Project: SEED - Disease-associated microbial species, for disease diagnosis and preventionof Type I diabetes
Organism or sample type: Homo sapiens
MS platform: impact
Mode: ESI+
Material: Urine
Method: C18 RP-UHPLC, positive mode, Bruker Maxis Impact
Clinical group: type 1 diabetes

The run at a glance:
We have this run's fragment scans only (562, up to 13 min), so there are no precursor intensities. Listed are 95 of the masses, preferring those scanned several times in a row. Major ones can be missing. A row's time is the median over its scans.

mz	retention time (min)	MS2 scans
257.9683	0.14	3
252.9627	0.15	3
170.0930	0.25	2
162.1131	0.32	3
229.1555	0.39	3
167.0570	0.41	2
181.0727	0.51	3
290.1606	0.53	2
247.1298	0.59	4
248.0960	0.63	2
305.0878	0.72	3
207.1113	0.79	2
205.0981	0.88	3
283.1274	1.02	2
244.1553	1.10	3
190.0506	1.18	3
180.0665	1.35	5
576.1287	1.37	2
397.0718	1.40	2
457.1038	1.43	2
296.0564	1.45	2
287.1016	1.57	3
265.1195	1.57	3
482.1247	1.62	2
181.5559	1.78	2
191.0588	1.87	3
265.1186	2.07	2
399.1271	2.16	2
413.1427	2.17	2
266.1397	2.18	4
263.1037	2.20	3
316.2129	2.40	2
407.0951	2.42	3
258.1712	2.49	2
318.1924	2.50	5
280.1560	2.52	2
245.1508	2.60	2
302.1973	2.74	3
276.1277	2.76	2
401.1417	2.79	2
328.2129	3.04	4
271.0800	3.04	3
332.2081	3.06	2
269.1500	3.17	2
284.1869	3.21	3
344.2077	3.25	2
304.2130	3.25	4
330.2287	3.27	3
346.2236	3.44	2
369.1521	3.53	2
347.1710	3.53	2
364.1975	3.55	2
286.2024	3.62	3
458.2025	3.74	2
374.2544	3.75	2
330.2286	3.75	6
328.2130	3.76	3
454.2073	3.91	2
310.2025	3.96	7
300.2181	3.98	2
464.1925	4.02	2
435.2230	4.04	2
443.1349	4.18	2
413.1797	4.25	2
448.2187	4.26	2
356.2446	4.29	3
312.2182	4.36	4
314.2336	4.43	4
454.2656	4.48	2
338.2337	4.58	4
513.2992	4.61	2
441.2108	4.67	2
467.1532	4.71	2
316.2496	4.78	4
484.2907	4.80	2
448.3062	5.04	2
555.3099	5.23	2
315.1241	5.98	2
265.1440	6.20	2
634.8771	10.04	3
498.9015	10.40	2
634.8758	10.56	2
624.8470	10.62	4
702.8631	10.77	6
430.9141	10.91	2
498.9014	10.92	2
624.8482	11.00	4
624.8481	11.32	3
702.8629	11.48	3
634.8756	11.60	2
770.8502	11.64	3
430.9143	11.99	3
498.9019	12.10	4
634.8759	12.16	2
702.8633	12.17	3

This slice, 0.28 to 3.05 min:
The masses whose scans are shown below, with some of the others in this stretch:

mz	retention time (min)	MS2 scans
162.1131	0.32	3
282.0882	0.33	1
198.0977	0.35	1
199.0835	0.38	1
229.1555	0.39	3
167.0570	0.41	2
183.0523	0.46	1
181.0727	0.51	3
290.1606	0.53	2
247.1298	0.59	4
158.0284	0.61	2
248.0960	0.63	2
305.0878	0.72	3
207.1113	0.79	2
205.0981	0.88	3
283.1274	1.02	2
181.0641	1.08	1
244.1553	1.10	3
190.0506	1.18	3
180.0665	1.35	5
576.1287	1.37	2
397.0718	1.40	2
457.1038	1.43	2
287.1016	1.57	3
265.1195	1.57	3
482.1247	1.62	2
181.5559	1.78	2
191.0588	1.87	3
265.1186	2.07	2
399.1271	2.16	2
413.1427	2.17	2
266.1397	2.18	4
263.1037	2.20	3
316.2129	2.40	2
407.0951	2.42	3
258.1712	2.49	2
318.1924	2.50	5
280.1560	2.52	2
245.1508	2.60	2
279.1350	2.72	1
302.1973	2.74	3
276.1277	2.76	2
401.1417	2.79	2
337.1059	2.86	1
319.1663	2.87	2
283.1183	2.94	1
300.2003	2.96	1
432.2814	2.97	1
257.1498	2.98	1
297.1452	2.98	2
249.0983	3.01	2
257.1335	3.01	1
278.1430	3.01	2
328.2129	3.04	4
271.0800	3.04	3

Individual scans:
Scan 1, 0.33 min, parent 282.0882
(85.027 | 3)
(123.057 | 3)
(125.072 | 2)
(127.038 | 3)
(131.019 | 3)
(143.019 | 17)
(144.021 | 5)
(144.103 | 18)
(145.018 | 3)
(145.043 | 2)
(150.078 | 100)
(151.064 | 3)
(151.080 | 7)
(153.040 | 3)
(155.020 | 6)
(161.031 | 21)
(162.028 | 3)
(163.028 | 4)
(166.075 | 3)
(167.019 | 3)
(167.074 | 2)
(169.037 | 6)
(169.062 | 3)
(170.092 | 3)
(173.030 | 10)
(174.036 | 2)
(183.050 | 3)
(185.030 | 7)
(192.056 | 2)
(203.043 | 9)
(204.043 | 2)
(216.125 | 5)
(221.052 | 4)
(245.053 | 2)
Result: Fragments with one fitting formula: 150.078 C6H8N5+, 144.103 C7H14NO2+.

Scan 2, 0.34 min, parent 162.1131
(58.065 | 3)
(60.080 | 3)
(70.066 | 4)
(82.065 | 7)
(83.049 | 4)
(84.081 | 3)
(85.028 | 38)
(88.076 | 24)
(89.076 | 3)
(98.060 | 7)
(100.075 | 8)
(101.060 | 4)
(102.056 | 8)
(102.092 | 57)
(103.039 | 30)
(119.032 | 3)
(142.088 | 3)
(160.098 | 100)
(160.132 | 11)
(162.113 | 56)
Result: Composition C7H16NO3+; not identified further. Estimated probability 1.00.
Peaks: 162.113 C7H16NO3+ (precursor); 103.039 C4H7O3+ (C3H9N lost); 102.092 C5H12NO+ (C2H4O2 lost); 101.060 C5H9O2+ (C2H7NO lost); 98.060 C5H8NO+; 88.076 C4H10NO+ (C3H6O2 lost); 85.028 C4H5O2+; 82.065 C5H8N+; 70.066 C4H8N+ (C3H8O3 lost)

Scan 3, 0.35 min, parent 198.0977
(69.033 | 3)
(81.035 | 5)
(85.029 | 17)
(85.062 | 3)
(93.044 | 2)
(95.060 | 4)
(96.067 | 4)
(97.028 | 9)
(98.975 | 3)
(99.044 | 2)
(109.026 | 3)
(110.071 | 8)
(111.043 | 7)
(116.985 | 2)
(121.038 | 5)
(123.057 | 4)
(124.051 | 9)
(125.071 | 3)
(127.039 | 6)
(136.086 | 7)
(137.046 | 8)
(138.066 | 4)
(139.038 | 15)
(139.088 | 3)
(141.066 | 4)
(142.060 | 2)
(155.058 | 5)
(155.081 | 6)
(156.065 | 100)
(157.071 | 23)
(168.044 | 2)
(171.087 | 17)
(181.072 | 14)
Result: Best ion formula, uncertain: C6H16NO6+. This ion alone may not settle the call. Some main peaks are unassigned, so the spectrum may be mixed.

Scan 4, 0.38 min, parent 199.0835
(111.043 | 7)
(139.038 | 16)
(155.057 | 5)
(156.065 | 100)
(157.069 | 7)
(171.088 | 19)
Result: Ion C7H11N4O3+, likely [M+H]+ of C7H10N4O3; structure open.

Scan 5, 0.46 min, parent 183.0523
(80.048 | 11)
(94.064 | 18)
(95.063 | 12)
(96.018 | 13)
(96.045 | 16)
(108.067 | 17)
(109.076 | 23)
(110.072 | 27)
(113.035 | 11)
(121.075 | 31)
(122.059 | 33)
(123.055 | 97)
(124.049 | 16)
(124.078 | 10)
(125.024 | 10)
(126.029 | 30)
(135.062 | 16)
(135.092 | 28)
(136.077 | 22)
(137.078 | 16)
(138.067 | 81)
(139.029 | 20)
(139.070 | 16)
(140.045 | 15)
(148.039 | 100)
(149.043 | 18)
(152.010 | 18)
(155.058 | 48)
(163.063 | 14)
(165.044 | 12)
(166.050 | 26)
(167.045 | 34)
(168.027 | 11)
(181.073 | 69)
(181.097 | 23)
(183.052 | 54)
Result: Best ion formula, uncertain: C6H7N4O3+. The call may need more than this one scan. Some main peaks are unassigned, so the spectrum may be mixed.

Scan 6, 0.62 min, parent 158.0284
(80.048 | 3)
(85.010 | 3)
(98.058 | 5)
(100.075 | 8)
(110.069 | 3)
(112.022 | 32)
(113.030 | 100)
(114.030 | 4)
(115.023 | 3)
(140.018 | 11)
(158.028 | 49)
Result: Mass differences fit H2O to 140.018, CH2O2 to 112.022.

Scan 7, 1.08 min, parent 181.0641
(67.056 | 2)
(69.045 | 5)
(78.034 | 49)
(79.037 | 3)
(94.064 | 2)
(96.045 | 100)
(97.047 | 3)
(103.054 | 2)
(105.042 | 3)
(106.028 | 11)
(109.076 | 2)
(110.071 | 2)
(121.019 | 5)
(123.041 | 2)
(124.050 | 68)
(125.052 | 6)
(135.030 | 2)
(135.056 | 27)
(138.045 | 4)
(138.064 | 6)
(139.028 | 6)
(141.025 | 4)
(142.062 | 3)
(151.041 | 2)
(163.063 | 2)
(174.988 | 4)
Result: Unassigned.

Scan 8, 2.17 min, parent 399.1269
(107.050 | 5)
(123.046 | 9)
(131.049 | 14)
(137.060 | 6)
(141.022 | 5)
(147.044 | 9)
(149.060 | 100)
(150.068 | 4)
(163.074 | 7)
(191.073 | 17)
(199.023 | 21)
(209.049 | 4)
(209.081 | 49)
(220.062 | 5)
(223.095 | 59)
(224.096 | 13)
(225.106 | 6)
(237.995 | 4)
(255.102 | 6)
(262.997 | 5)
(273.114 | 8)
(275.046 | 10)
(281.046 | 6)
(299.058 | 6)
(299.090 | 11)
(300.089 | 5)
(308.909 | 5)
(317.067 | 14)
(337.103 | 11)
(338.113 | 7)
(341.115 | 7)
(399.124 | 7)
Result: Best ion formula, uncertain: C16H24NaO10+. This scan alone may not settle the call. Estimated probability 0.79.
Peaks: 399.124 C16H24NaO10+ (precursor); 223.095 C10H16NaO4+; 209.081 C11H13O4+; 199.023 C8H7O6+; 149.060 C9H9O2+; 147.044 C9H7O2+; 137.060 C8H9O2+; 131.049 C9H7O+; 107.050 C7H7O+

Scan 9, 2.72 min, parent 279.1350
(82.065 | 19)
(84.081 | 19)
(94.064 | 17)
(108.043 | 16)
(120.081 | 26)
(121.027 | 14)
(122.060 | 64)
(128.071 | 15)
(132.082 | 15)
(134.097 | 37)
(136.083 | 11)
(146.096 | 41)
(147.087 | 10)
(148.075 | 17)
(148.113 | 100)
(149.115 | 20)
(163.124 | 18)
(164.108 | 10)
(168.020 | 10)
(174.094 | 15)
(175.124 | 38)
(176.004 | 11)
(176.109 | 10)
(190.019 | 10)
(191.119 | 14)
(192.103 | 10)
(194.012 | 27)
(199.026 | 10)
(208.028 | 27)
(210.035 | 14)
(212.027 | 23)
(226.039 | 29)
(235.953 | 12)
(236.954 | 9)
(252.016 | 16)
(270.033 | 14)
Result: Fragments with one fitting formula: 164.108 C10H14NO+, 148.113 C10H14N+, 134.097 C9H12N+, 128.071 C6H10NO2+, 122.060 C7H8NO+, 120.081 C8H10N+, 84.081 C5H10N+, 82.065 C5H8N+.

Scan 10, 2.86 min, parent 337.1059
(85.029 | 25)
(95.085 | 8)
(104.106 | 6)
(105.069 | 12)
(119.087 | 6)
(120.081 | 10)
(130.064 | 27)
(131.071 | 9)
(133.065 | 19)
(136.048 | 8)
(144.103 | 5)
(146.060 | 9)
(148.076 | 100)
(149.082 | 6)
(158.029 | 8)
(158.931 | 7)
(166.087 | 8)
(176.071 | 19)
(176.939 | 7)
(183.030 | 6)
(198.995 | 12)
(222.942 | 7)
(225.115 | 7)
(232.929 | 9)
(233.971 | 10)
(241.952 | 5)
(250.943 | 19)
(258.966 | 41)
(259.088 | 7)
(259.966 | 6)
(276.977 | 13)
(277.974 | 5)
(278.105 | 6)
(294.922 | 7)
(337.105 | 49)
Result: Composition C18H18NaO5+; not identified further. This ion alone may not settle the call. Some main peaks are unassigned, so the spectrum may be mixed.

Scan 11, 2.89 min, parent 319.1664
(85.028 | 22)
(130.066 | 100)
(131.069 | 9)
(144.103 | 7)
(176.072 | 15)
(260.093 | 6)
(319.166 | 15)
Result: Tentatively C[N+](C)(C)CC(CC(=O)[O-])OC(=O)Cc1c[nH]c2ccccc12 (C17H22N2O4, [M+H]+). Estimated probability 0.64. Class: Indoles and derivatives.
Chance of each structure for C17H22N2O4 [M+H]+: C[N+](C)(C)CC(CC(=O)[O-])OC(=O)Cc1c[nH]c2ccccc12 (64%); something else (36%)
Peaks: 319.166 C17H23N2O4+ (precursor); 260.093 C14H14NO4+ (C3H9N lost); 176.072 C10H10NO2+; 144.103 C7H14NO2+; 130.066 C9H8N+; 85.028 C4H5O2+

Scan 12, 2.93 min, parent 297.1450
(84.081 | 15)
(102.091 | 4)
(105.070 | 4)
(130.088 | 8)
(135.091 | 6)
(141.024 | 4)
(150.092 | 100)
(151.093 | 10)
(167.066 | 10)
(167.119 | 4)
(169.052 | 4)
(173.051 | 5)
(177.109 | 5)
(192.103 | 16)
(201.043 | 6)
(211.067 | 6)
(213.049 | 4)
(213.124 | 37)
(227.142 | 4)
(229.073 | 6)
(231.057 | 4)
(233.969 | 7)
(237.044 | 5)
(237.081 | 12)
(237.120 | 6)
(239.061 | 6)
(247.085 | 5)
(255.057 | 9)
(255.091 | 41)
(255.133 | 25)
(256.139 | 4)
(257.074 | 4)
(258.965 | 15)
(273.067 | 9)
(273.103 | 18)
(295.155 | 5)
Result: Ion C14H21N2O5+, likely [M+H]+ of C14H20N2O5; structure open. This scan alone may not settle the call. Estimated probability 0.72.
Peaks: 213.124 C10H17N2O3+ (C4H4O2 lost); 192.103 C11H14NO2+; 167.119 C9H15N2O+; 167.066 C4H11N2O5+; 150.092 C9H12NO+; 130.088 C6H12NO2+; 102.091 C5H12NO+; 84.081 C5H10N+

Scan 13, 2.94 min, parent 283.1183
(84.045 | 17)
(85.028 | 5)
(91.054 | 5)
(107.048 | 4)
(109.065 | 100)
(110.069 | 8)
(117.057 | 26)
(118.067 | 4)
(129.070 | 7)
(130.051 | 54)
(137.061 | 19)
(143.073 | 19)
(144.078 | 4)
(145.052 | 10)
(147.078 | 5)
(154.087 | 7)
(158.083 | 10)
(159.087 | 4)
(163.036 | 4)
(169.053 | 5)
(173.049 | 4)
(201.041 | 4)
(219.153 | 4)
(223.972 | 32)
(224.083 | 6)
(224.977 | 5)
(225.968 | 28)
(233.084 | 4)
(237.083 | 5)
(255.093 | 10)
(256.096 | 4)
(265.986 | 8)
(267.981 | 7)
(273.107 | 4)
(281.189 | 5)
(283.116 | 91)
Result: Fragments with one fitting formula: 129.070 C10H9+, 109.065 C7H9O+, 91.054 C7H7+.

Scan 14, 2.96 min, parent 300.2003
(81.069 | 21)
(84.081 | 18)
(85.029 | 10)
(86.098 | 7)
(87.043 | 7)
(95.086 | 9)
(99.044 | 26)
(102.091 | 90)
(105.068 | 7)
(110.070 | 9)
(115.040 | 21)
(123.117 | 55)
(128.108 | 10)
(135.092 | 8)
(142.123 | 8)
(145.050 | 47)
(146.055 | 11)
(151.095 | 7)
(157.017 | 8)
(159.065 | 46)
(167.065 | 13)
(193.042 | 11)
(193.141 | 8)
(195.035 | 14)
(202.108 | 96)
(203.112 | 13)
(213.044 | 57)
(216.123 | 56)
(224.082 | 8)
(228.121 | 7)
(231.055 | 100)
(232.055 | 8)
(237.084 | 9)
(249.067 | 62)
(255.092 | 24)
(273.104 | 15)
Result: Fragments with one fitting formula: 142.123 C8H16NO+, 128.108 C7H14NO+, 123.117 C9H15+, 102.091 C5H12NO+, 99.044 C5H7O2+, 84.081 C5H10N+.

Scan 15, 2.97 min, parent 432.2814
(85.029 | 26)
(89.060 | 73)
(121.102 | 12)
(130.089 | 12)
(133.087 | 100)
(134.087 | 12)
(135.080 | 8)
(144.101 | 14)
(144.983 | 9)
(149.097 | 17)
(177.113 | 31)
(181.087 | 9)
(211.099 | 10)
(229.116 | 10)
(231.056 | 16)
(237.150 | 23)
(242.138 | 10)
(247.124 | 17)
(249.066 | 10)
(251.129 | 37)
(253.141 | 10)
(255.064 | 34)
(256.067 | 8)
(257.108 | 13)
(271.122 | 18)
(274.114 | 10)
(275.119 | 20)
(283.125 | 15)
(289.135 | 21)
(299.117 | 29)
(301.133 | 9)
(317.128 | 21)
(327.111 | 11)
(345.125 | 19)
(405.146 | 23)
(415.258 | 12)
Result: Best ion formula, uncertain: C18H42NO10+. This scan alone may not settle the call.

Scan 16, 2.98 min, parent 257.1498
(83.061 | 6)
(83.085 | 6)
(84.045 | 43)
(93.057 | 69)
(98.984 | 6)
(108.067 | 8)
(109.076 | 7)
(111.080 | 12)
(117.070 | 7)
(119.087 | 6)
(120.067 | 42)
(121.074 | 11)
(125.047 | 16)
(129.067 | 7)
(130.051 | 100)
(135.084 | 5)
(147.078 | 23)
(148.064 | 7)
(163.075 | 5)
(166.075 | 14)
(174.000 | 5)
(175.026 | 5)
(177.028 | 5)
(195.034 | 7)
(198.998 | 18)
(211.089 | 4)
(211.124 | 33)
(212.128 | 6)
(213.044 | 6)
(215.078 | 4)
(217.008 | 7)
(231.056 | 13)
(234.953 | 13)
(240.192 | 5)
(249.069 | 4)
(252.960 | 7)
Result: Best ion formula, uncertain: C12H21N2O4+. Estimated probability 0.60.
Chance of each structure for C12H20N2O4 [M+H]+: 5-amino-2-(hept-2-enoylamino)-5-oxopentanoic acid, CCCCC=CC(=O)NC(CCC(N)=O)C(=O)O (in silico) (11%); N(2)-[(2E)-3-methylhex-2-enoyl]-glutamine, CCCC(C)=CC(=O)NC(CCC(N)=O)C(=O)O (4%); something else (85%)
Peaks: 166.075 C8H10N2O2+•; 163.075 C10H11O2+; 130.051 C5H8NO3+; 129.067 C5H9N2O2+; 125.047 C6H7NO2+•; 117.070 C9H9+; 111.080 C7H11O+; 109.076 C6H9N2+; 93.057 C6H7N+•; 84.045 C4H6NO+; 83.085 C6H11+; 83.061 C4H7N2+

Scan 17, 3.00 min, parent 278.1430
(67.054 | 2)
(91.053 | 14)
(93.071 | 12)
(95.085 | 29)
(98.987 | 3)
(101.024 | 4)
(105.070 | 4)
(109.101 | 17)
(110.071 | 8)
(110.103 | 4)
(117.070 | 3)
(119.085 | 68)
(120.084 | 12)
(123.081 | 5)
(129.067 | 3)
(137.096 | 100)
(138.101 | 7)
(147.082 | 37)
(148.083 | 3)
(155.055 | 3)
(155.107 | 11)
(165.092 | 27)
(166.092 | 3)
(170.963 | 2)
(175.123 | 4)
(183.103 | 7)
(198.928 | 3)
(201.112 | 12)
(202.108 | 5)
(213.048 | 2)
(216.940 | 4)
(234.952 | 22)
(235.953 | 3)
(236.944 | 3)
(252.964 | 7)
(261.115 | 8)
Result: Ion C12H24NO4S+, likely [M+NH4]+ of C12H20O4S; structure open. Estimated probability 0.77.
Peaks: 261.115 C12H21O4S+ (NH3 lost); 202.108 C9H16NO4+ (C3H8S lost); 201.112 C10H17O4+ (C2H7NS lost); 183.103 C10H15O3+; 165.092 C10H13O2+; 155.107 C9H15O2+; 137.096 C9H13O+; 123.081 C8H11O+; 119.085 C9H11+; 109.101 C8H13+; 95.085 C7H11+; 93.071 C7H9+

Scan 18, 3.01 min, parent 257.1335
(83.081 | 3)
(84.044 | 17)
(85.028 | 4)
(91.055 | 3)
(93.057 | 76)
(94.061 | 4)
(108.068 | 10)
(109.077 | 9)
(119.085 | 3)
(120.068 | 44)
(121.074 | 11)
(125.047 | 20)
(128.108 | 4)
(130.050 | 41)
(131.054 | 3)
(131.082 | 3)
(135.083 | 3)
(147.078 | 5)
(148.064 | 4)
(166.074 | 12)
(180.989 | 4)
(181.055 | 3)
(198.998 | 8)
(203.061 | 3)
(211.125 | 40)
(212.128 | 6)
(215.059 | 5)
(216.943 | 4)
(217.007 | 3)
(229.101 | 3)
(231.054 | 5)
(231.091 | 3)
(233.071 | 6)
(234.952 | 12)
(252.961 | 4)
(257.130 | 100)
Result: Fragments with one fitting formula: 109.077 C6H9N2+.

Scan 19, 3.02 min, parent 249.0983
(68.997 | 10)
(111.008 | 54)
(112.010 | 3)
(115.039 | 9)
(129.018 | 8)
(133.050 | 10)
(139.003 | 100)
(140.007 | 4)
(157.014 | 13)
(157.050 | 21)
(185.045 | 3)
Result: Ion C10H17O7+, likely [M+H]+ of C10H16O7; structure open. Some main peaks are unassigned, so the spectrum may be mixed.

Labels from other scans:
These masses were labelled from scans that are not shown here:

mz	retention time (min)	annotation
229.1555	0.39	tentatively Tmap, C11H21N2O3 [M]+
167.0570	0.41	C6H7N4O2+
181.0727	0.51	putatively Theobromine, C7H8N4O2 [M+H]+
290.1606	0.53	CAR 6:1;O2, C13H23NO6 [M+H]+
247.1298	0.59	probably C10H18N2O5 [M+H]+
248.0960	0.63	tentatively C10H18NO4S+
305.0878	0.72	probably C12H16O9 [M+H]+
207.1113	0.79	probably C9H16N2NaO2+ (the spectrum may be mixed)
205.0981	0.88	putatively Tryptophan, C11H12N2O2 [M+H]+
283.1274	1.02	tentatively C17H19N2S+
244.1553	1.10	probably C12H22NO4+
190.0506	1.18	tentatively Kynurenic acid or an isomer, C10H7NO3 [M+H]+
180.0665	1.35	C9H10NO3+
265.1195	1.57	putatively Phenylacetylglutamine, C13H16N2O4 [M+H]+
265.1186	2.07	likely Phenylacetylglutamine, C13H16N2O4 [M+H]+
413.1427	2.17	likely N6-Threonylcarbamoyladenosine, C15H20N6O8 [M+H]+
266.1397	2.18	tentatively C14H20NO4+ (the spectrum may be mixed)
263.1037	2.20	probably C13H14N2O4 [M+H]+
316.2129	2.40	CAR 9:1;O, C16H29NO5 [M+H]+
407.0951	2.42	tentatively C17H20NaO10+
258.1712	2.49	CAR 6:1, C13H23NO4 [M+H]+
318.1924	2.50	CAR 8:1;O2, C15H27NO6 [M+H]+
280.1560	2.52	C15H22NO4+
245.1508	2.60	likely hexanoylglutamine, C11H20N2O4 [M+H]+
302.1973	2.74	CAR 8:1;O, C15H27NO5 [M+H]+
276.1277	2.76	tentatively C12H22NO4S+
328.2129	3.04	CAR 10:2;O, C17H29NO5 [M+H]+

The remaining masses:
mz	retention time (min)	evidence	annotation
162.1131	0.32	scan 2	C7H16NO3+
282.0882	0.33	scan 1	no label
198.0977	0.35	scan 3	tentatively C6H16NO6+ (the spectrum may be mixed)
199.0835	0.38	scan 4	probably C7H10N4O3 [M+H]+
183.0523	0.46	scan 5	tentatively C6H7N4O3+ (the spectrum may be mixed)
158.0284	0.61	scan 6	no label
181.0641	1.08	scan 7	no label
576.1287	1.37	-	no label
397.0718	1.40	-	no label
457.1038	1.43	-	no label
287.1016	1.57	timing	probably [M+Na]+ of the molecule that gives 265.1195 (putatively Phenylacetylglutamine)
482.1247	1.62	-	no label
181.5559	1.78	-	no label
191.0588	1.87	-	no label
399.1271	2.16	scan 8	tentatively C16H24NaO10+
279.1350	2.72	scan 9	no label
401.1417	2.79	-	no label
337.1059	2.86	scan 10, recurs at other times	probably C18H18NaO5+ (the spectrum may be mixed) (perhaps background, or a peak's tail)
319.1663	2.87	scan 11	tentatively C[N+](C)(C)CC(CC(=O)[O-])OC(=O)Cc1c[nH]c2ccccc12, C17H22N2O4 [M+H]+
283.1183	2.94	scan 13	no label
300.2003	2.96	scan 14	no label
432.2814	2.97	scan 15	tentatively C18H42NO10+
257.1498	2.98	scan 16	tentatively C12H21N2O4+
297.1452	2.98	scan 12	probably C14H20N2O5 [M+H]+
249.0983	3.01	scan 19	probably C10H16O7 [M+H]+ (the spectrum may be mixed)
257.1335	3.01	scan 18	no label
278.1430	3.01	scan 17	probably C12H20O4S [M+NH4]+
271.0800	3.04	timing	probably [M+Na]+ of the molecule that gives 249.0983 (C10H16O7)

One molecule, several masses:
- At 1.57 min, 2 masses probably come from one molecule, putatively Phenylacetylglutamine (C13H16N2O4): 265.1195 [M+H]+ and 287.1016 [M+Na]+.
- At 3.01 min, 2 masses probably come from one molecule, C10H16O7: 249.0983 [M+H]+ and 271.0800 [M+Na]+.